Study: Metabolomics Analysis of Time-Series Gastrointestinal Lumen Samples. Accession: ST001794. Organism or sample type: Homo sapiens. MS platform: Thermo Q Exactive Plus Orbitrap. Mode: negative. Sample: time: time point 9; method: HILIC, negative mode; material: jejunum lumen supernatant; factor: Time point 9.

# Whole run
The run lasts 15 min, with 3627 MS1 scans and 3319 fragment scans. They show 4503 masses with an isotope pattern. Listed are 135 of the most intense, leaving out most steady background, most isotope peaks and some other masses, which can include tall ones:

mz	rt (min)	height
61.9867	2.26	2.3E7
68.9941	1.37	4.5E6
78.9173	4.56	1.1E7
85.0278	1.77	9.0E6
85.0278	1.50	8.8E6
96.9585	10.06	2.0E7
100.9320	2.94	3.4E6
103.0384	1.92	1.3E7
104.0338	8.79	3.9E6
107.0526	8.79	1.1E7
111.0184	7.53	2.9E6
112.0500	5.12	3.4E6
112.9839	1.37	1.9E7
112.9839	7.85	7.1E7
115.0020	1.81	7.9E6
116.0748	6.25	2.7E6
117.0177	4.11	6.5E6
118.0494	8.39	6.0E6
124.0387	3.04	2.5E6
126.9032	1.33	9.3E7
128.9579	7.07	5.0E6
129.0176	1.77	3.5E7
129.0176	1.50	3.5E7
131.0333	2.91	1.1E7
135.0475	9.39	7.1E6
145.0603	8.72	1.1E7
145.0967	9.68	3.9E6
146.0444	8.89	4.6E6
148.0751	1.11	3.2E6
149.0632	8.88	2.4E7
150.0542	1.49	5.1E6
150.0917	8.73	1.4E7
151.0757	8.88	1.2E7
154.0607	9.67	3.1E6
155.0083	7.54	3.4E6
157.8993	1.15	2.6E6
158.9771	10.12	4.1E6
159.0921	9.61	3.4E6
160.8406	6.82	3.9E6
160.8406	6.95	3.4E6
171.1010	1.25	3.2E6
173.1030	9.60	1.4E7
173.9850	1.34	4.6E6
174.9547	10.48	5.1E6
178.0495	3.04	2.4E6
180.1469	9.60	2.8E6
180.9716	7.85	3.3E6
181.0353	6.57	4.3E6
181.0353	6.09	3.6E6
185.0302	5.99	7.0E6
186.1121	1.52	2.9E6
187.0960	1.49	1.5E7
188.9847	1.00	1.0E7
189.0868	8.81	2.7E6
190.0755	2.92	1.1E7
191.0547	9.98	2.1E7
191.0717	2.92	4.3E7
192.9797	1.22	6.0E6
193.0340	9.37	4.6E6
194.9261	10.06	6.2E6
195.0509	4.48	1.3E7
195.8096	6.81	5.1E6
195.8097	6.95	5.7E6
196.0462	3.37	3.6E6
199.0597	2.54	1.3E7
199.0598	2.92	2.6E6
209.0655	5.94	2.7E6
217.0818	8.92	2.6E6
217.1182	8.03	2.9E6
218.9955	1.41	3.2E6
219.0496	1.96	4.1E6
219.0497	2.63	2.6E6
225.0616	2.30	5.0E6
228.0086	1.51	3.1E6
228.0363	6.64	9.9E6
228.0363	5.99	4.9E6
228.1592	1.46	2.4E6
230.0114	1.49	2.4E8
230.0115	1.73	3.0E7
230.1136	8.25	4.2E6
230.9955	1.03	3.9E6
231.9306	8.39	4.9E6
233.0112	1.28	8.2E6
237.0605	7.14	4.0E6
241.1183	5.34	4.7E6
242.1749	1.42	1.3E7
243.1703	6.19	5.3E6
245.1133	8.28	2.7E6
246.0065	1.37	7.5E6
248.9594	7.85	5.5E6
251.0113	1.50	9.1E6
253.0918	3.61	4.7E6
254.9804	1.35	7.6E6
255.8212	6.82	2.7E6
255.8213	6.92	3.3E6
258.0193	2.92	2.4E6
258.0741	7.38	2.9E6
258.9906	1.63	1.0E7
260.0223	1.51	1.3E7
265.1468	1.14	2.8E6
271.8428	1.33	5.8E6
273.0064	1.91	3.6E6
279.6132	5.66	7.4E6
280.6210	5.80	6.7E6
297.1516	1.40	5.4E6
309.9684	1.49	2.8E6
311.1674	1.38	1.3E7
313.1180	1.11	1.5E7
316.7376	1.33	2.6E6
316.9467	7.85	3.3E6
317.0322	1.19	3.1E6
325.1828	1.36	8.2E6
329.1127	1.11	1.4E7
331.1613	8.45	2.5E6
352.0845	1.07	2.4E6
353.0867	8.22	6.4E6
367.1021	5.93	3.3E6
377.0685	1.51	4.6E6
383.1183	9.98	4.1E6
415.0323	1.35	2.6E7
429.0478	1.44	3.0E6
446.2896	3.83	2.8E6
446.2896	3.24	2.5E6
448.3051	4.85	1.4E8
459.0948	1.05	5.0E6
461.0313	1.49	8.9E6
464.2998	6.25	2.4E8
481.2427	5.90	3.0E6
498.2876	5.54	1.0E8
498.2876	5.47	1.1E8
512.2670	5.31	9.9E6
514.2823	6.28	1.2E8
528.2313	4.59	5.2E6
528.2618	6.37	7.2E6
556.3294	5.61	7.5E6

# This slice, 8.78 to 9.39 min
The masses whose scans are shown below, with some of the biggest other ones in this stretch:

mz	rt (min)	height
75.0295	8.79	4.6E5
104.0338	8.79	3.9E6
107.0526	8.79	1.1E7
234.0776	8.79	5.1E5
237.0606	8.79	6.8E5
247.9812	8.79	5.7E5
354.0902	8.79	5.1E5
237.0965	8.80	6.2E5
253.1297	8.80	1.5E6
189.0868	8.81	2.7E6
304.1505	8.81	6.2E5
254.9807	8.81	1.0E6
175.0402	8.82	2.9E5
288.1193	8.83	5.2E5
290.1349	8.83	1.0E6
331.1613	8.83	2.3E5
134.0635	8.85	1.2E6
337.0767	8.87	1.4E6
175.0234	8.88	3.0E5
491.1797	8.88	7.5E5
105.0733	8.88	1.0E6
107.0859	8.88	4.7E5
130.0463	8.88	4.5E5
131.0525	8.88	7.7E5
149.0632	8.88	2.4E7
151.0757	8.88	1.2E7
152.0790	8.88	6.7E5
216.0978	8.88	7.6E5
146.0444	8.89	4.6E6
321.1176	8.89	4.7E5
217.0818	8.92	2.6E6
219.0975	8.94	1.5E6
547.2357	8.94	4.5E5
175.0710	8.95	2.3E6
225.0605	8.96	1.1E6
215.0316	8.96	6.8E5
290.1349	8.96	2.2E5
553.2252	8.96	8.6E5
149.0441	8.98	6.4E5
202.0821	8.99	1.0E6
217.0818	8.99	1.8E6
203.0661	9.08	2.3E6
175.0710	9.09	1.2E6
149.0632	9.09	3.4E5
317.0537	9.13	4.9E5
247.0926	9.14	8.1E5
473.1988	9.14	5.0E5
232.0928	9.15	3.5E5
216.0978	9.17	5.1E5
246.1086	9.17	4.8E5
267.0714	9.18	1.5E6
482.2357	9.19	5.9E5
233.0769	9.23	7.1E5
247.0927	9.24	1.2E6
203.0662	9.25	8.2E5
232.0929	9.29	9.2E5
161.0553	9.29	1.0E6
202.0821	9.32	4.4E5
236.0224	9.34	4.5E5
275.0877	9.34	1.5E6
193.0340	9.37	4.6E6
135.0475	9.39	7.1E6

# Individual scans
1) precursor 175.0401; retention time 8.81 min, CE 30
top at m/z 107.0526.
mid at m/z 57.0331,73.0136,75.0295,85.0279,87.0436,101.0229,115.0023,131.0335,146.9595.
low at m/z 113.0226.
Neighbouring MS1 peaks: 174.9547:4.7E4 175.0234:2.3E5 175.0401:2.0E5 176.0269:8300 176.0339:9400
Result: Fragments with one fitting formula: 101.0229 C4H5O3-, 87.0436 C4H7O2-, 85.0279 C4H5O2-, 57.0331 C3H5O-. Formula: undetermined. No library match. The spectrum may be mixed.

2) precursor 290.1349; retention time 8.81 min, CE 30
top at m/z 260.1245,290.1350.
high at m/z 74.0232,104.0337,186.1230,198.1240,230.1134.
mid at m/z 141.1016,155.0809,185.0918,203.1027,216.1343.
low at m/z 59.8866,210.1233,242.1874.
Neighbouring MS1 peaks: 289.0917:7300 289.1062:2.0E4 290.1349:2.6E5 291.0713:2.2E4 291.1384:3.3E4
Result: The ion is C11H20N3O6-. Class: Polypeptides.
Fragment ions: 74.0232 C2H4NO2- | 104.0337 C3H6NO3- | 141.1016 C7H13N2O- | 155.0809 C7H11N2O2- | 185.0918 C8H13N2O3- | 186.1230 C8H16N3O2- | 198.1240 C9H16N3O2- | 203.1027 C8H15N2O4- | 230.1134 C9H16N3O4- | 290.1350 C11H20N3O6- precursor

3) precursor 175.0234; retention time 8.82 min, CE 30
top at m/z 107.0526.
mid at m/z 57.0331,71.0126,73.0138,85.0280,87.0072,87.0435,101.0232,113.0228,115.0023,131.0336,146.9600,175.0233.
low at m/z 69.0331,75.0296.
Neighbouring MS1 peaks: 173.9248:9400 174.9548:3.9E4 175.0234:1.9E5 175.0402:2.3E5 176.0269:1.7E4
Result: The ion is C6H7O6-. Some main peaks are unassigned, so the spectrum may be mixed. The spectrum may be mixed.

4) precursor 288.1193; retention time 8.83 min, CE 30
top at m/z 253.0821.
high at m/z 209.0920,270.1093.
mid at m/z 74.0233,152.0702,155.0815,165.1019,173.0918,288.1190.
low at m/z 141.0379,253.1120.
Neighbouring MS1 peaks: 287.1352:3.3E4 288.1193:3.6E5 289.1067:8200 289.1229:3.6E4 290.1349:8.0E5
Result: Tentatively Asp-Gly-Val, CC(C)C(NC(=O)CNC(=O)C(N)CC(=O)O)C(=O)O or a related isomer (C11H19N3O6, [M-H]-). Class: Polypeptides.
Fragment ions: 74.0233 C2H4NO2- | 152.0702 C8H10NO2- | 155.0815 C7H11N2O2- | 165.1019 C9H13N2O- | 173.0918 C7H13N2O3- | 209.0920 C10H13N2O3- | 253.0821 C11H13N2O5- | 288.1190 C11H18N3O6- precursor

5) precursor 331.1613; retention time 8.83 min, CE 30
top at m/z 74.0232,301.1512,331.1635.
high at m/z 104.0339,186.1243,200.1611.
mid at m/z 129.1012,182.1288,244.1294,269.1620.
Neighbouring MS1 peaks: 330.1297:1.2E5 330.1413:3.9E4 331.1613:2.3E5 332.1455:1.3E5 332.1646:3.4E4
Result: Fragments with one fitting formula: 104.0339 C3H6NO3-, 74.0232 C2H4NO2-. Formula: undetermined. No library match.

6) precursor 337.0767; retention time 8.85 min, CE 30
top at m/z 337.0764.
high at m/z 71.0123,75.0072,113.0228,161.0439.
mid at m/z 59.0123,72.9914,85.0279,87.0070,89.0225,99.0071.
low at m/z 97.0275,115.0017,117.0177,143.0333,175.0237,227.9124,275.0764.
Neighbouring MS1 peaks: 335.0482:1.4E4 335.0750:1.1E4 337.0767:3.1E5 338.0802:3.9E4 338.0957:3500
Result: Ion C12H17O11-, likely [M-H]- of C12H18O11; structure open. Class: Organooxygen compounds.
Fragment ions: 59.0123 C2H3O2- | 71.0123 C3H3O2- | 72.9914 C2HO3- | 75.0072 C2H3O3- | 85.0279 C4H5O2- | 87.0070 C3H3O3- | 89.0225 C3H5O3- | 97.0275 C5H5O2- | 99.0071 C4H3O3- | 113.0228 C5H5O3- | 115.0017 C4H3O4- | 117.0177 C4H5O4- | 143.0333 C6H7O4- | 161.0439 C6H9O5- | 175.0237 C6H7O6- | 275.0764 C11H15O8- | 337.0764 C12H17O11- precursor

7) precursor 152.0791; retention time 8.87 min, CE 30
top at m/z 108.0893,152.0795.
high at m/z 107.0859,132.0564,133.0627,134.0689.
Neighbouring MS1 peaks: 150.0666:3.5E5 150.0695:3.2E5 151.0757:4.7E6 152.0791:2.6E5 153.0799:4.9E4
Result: Losses from the precursor: H2O to 134.0689, CO2 to 108.0893. Formula: undetermined. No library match.

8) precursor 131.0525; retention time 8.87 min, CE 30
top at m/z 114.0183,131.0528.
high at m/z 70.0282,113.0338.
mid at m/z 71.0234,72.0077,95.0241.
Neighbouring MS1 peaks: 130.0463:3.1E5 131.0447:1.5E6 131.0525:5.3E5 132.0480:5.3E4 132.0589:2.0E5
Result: Formula: undetermined. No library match. The spectrum may be mixed.

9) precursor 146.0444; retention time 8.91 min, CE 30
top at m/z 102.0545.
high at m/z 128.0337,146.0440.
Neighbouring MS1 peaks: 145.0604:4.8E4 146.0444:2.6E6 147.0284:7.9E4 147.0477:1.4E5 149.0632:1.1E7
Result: C5H9NO4, seen as [M-H]-; assigned to glutamic acid, NC(CCC(=O)O)C(=O)O. Class: Carboxylic acids and derivatives.
Fragment ions: 102.0545 C4H8NO2- | 128.0337 C5H6NO3- | 146.0440 C5H8NO4- precursor
Structure candidates for C5H9NO4 [M-H]-, most likely first: glutamic acid, NC(CCC(=O)O)C(=O)O 0.96 | something else 0.04

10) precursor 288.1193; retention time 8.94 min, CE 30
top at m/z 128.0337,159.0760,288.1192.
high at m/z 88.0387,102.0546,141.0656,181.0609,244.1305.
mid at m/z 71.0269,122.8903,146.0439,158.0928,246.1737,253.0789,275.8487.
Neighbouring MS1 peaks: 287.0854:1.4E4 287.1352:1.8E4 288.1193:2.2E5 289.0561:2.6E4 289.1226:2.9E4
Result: Ion formula probably C11H18N3O6-.
Fragment ions: 88.0387 C3H6NO2- | 102.0546 C4H8NO2- | 128.0337 C5H6NO3- | 141.0656 C6H9N2O2- | 146.0439 C5H8NO4- | 158.0928 C6H12N3O2- | 159.0760 C6H11N2O3- | 181.0609 C8H9N2O3- | 253.0789 C11H13N2O5- | 288.1192 C11H18N3O6- precursor

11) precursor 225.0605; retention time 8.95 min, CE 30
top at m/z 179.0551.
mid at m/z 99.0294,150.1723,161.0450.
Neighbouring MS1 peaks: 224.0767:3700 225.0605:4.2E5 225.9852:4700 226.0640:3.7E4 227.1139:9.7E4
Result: The ion is C7H13O8-.
Fragment ions: 161.0450 C6H9O5- | 179.0551 C6H11O6-

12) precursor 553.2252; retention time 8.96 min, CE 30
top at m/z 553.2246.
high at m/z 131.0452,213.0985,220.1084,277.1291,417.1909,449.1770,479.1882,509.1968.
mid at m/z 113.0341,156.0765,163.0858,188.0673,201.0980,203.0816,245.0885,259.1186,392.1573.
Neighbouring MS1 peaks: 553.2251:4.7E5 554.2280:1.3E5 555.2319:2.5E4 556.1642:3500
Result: The ion is C23H33N6O10-. Class: Polypeptides.
Fragment ions: 113.0341 C4H5N2O2- | 131.0452 C4H7N2O3- | 156.0765 C6H10N3O2- | 163.0858 C9H11N2O- | 201.0980 C7H13N4O3- | 203.0816 C11H11N2O2- | 259.1186 C13H15N4O2- | 392.1573 C22H22N3O4- | 449.1770 C19H25N6O7- | 479.1882 C22H29N3O9-• | 509.1968 C21H29N6O9- | 553.2246 C23H33N6O10- precursor

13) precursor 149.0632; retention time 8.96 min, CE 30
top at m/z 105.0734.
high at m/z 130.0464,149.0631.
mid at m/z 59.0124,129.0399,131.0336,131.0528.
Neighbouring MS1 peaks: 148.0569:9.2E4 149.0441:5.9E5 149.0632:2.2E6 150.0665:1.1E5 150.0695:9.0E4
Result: Ion formula probably C6H13O2S-. This scan alone may not settle the call.
Fragment ions: 59.0124 C2H3O2- | 105.0734 C5H13S- | 131.0528 C6H11OS- | 149.0631 C6H13O2S- precursor

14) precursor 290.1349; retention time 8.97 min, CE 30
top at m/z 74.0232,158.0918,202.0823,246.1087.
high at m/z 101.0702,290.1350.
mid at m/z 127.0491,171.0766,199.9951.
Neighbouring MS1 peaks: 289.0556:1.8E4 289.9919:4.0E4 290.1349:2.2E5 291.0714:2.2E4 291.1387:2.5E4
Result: Ion C11H20N3O6-, likely [M-H]- of C11H21N3O6; structure open.
Fragment ions: 74.0232 C2H4NO2- | 101.0702 C4H9N2O- | 127.0491 C5H7N2O2- | 158.0918 C6H12N3O2- | 171.0766 C7H11N2O3- | 202.0823 C7H12N3O4- | 290.1350 C11H20N3O6- precursor
Structure candidates for C11H21N3O6 [M-H]-, most likely first: Thr-Ala-Thr, CC(NC(=O)C(N)C(C)O)C(=O)NC(C(=O)O)C(C)O 0.12 | Ala-Thr-Thr, CC(N)C(=O)NC(C(=O)NC(C(=O)O)C(C)O)C(C)O 0.07 | something else 0.81

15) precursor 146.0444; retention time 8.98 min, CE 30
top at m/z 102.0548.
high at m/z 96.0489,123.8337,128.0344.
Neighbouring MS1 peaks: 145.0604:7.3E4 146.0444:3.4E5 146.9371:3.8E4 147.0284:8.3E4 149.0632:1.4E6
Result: Tentatively glutamic acid, NC(CCC(=O)O)C(=O)O or a related isomer (C5H9NO4, [M-H]-).
Fragment ions: 102.0548 C4H8NO2- | 128.0344 C5H6NO3-
Structure candidates for C5H9NO4 [M-H]-, most likely first: glutamic acid, NC(CCC(=O)O)C(=O)O 0.47 | something else 0.53

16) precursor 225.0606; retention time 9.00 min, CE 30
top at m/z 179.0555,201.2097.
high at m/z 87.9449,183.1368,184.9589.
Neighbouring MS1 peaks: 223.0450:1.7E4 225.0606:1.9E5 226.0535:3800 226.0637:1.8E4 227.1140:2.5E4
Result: Ion formula probably C7H13O8-. Some main peaks are unassigned, so the spectrum may be mixed.

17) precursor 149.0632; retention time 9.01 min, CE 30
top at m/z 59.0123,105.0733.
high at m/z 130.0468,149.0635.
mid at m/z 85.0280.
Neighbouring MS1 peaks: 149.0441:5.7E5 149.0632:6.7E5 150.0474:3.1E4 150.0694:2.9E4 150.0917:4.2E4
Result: Ion formula probably C6H13O2S-. This scan alone may not settle the call.
Fragment ions: 59.0123 C2H3O2- | 85.0280 C4H5O2- | 105.0733 C5H13S- | 149.0635 C6H13O2S- precursor

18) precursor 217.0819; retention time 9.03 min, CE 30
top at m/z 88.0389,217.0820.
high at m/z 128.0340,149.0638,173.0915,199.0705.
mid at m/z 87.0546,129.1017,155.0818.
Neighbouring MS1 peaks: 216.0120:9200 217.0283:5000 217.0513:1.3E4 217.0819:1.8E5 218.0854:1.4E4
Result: [M-H]- of C8H14N2O5; probably Alanine glutamate, CC(N)C(=O)NC(CCC(=O)O)C(=O)O or a near isomer. Class: Carboxylic acids and derivatives.
Fragment ions: 87.0546 C3H7N2O- | 88.0389 C3H6NO2- | 128.0340 C5H6NO3- | 129.1017 C6H13N2O- | 155.0818 C7H11N2O2- | 173.0915 C7H13N2O3- | 199.0705 C8H11N2O4- | 217.0820 C8H13N2O5- precursor

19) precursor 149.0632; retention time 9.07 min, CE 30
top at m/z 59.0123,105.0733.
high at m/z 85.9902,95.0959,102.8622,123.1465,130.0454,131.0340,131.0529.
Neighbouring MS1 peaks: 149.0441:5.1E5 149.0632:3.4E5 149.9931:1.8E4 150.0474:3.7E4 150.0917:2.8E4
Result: Ion formula probably C6H13O2S-. This scan alone may not settle the call. The spectrum may be mixed.
Fragment ions: 59.0123 C2H3O2- | 105.0733 C5H13S- | 131.0529 C6H11OS-

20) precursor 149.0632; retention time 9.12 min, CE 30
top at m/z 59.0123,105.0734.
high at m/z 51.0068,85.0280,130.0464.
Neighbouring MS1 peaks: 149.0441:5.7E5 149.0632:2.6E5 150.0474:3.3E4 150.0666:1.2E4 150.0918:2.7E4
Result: Ion formula probably C6H13O2S-. This scan alone may not settle the call. The spectrum may be mixed.
Fragment ions: 59.0123 C2H3O2- | 85.0280 C4H5O2- | 105.0734 C5H13S-

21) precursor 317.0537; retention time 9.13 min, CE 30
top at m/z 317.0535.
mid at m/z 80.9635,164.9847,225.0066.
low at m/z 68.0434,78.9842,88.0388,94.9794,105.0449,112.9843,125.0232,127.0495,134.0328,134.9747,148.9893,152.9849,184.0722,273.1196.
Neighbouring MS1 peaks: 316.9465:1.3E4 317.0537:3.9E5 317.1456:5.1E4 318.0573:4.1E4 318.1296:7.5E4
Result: Ion C9H17O10S-, likely [M-H]- of C9H18O10S; structure open.
Fragment ions: 78.9842 CH3O2S- | 80.9635 HO3S- | 94.9794 CH3O3S- | 125.0232 C6H5O3- | 134.9747 C3H3O4S- | 148.9893 C4H5O4S- | 152.9849 C3H5O5S- | 164.9847 C4H5O5S- | 225.0066 C6H9O7S- | 317.0535 C9H17O10S- precursor
Structure candidates for C9H18O10S [M-H]-, most likely first: O=S(=O)(O)CC1OC(OCC(O)CO)C(O)C(O)C1O 0.44 | O=S(=O)(O)CC1OC(OC(CO)CO)C(O)C(O)C1O 0.19 | something else 0.37

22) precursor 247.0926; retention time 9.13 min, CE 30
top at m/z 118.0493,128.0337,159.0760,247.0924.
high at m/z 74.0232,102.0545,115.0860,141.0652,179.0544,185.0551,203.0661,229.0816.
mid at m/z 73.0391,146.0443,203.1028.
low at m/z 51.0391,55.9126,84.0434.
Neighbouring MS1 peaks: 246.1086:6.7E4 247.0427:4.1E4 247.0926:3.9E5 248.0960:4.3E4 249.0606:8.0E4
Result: Tentatively Thr-Glu, CC(O)C(N)C(=O)NC(CCC(=O)O)C(=O)O or a related isomer (C9H16N2O6, [M-H]-). Class: Carboxylic acids and derivatives.
Fragment ions: 73.0391 C2H5N2O- | 74.0232 C2H4NO2- | 102.0545 C4H8NO2- | 115.0860 C5H11N2O- | 118.0493 C4H8NO3- | 128.0337 C5H6NO3- | 141.0652 C6H9N2O2- | 146.0443 C5H8NO4- | 159.0760 C6H11N2O3- | 179.0544 C6H11O6- | 185.0551 C7H9N2O4- | 203.0661 C7H11N2O5- | 203.1028 C8H15N2O4- | 229.0816 C9H13N2O5- | 247.0924 C9H15N2O6- precursor

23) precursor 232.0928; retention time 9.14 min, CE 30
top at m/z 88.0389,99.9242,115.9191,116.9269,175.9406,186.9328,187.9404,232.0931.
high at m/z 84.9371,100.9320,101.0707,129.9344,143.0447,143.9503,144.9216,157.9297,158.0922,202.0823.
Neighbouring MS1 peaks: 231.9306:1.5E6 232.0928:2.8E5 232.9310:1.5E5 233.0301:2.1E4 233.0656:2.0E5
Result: Ion C8H14N3O5-, likely [M-H]- of C8H15N3O5; structure open. Some main peaks are unassigned, so the spectrum may be mixed. The spectrum may be mixed.

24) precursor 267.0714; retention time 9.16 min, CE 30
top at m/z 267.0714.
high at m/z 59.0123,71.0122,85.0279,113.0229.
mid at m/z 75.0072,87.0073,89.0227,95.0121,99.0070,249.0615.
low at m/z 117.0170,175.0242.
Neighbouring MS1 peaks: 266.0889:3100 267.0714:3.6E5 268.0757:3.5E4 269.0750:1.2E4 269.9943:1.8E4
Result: The ion is C9H15O9-.
Fragment ions: 59.0123 C2H3O2- | 71.0122 C3H3O2- | 75.0072 C2H3O3- | 85.0279 C4H5O2- | 87.0073 C3H3O3- | 89.0227 C3H5O3- | 95.0121 C5H3O2- | 99.0070 C4H3O3- | 113.0229 C5H5O3- | 267.0714 C9H15O9- precursor

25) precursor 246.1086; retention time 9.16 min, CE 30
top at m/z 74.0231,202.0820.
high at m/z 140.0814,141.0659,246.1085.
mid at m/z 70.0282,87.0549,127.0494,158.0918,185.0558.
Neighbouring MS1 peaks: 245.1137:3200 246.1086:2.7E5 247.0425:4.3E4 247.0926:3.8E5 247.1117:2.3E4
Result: Ion C9H16N3O5-, likely [M-H]- of C9H17N3O5; structure open. Class: Carboxylic acids and derivatives.
Fragment ions: 70.0282 C3H4NO- | 74.0231 C2H4NO2- | 87.0549 C3H7N2O- | 127.0494 C5H7N2O2- | 140.0814 C6H10N3O- | 141.0659 C6H9N2O2- | 158.0918 C6H12N3O2- | 185.0558 C7H9N2O4- | 202.0820 C7H12N3O4- | 246.1085 C9H16N3O5- precursor

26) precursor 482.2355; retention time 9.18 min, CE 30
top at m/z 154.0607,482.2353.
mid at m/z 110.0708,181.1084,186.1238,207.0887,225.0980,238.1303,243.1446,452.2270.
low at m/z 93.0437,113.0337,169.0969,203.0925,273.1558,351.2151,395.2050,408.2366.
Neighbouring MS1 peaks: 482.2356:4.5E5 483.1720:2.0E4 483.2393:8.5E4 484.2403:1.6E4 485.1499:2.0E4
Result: Ion C20H32N7O7-, likely [M-H]- of C20H33N7O7; structure open. Class: Polypeptides.
Fragment ions: 110.0708 C5H8N3- | 154.0607 C6H8N3O2- | 181.1084 C8H13N4O- | 186.1238 C8H16N3O2- | 203.0925 C10H11N4O- | 207.0887 C11H13NO3-• | 225.0980 C9H13N4O3- | 238.1303 C12H18N2O3-• | 243.1446 C10H19N4O3- | 482.2353 C20H32N7O7- precursor

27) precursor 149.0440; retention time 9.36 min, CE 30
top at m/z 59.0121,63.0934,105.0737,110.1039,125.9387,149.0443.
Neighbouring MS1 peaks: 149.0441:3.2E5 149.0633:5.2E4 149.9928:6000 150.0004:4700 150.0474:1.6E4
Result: The ion is C5H9O5-. This scan alone may not settle the call. Some main peaks are unassigned, so the spectrum may be mixed.

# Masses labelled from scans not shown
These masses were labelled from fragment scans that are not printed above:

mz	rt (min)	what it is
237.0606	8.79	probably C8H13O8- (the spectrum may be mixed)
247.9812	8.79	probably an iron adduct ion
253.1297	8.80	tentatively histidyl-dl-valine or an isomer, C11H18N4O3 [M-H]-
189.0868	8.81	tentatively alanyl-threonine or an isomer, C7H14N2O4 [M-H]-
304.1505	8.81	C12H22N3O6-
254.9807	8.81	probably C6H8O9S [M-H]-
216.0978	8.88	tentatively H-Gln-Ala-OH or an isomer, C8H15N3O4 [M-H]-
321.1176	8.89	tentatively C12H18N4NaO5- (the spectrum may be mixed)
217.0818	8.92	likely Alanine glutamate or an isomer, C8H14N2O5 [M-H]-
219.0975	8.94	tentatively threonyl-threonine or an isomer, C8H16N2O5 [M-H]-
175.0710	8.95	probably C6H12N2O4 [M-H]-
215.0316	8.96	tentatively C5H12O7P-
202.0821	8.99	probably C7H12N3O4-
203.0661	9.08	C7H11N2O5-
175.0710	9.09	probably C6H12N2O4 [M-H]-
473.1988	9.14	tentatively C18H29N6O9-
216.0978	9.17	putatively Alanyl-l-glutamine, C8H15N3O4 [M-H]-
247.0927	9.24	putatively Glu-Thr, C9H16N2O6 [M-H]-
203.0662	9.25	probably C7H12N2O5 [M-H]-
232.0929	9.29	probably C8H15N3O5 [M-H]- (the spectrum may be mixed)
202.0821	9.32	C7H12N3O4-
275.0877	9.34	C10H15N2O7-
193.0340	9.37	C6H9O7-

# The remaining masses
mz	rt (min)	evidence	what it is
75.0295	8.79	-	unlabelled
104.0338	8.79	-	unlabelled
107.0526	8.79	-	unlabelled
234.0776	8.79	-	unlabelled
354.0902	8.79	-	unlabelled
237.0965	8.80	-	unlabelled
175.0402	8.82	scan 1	unlabelled
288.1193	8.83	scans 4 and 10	tentatively Asp-Gly-Val or an isomer, C11H19N3O6 [M-H]-
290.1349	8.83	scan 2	C11H20N3O6-
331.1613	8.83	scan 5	unlabelled
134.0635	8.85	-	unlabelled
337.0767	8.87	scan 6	probably C12H18O11 [M-H]-
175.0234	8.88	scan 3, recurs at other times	probably C6H7O6- (the spectrum may be mixed) (perhaps background, or a peak's tail)
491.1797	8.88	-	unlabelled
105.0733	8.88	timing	probably an in-source fragment of the molecule that gives 149.0632 (tentatively C6H13O2S-)
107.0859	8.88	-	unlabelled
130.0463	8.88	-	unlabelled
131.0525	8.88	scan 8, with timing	probably an in-source fragment of the molecule that gives 149.0632 (tentatively C6H13O2S-)
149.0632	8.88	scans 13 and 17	tentatively C6H13O2S-
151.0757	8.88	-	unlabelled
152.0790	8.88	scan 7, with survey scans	probably an isotope peak of 151.0757
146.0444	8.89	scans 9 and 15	glutamic acid, C5H9NO4 [M-H]-
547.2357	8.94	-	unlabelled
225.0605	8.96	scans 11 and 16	C7H13O8-
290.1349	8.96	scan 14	probably C11H21N3O6 [M-H]-
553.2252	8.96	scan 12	C23H33N6O10-
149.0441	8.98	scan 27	probably C5H9O5- (the spectrum may be mixed)
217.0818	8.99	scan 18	likely Alanine glutamate or an isomer, C8H14N2O5 [M-H]-
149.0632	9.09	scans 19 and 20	tentatively C6H13O2S- (the spectrum may be mixed)
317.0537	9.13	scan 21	probably C9H18O10S [M-H]-
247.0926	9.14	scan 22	tentatively Thr-Glu or an isomer, C9H16N2O6 [M-H]-
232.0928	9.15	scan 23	probably C8H15N3O5 [M-H]- (the spectrum may be mixed)
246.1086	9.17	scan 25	probably C9H17N3O5 [M-H]-
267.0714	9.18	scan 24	C9H15O9-
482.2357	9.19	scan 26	probably C20H33N7O7 [M-H]-
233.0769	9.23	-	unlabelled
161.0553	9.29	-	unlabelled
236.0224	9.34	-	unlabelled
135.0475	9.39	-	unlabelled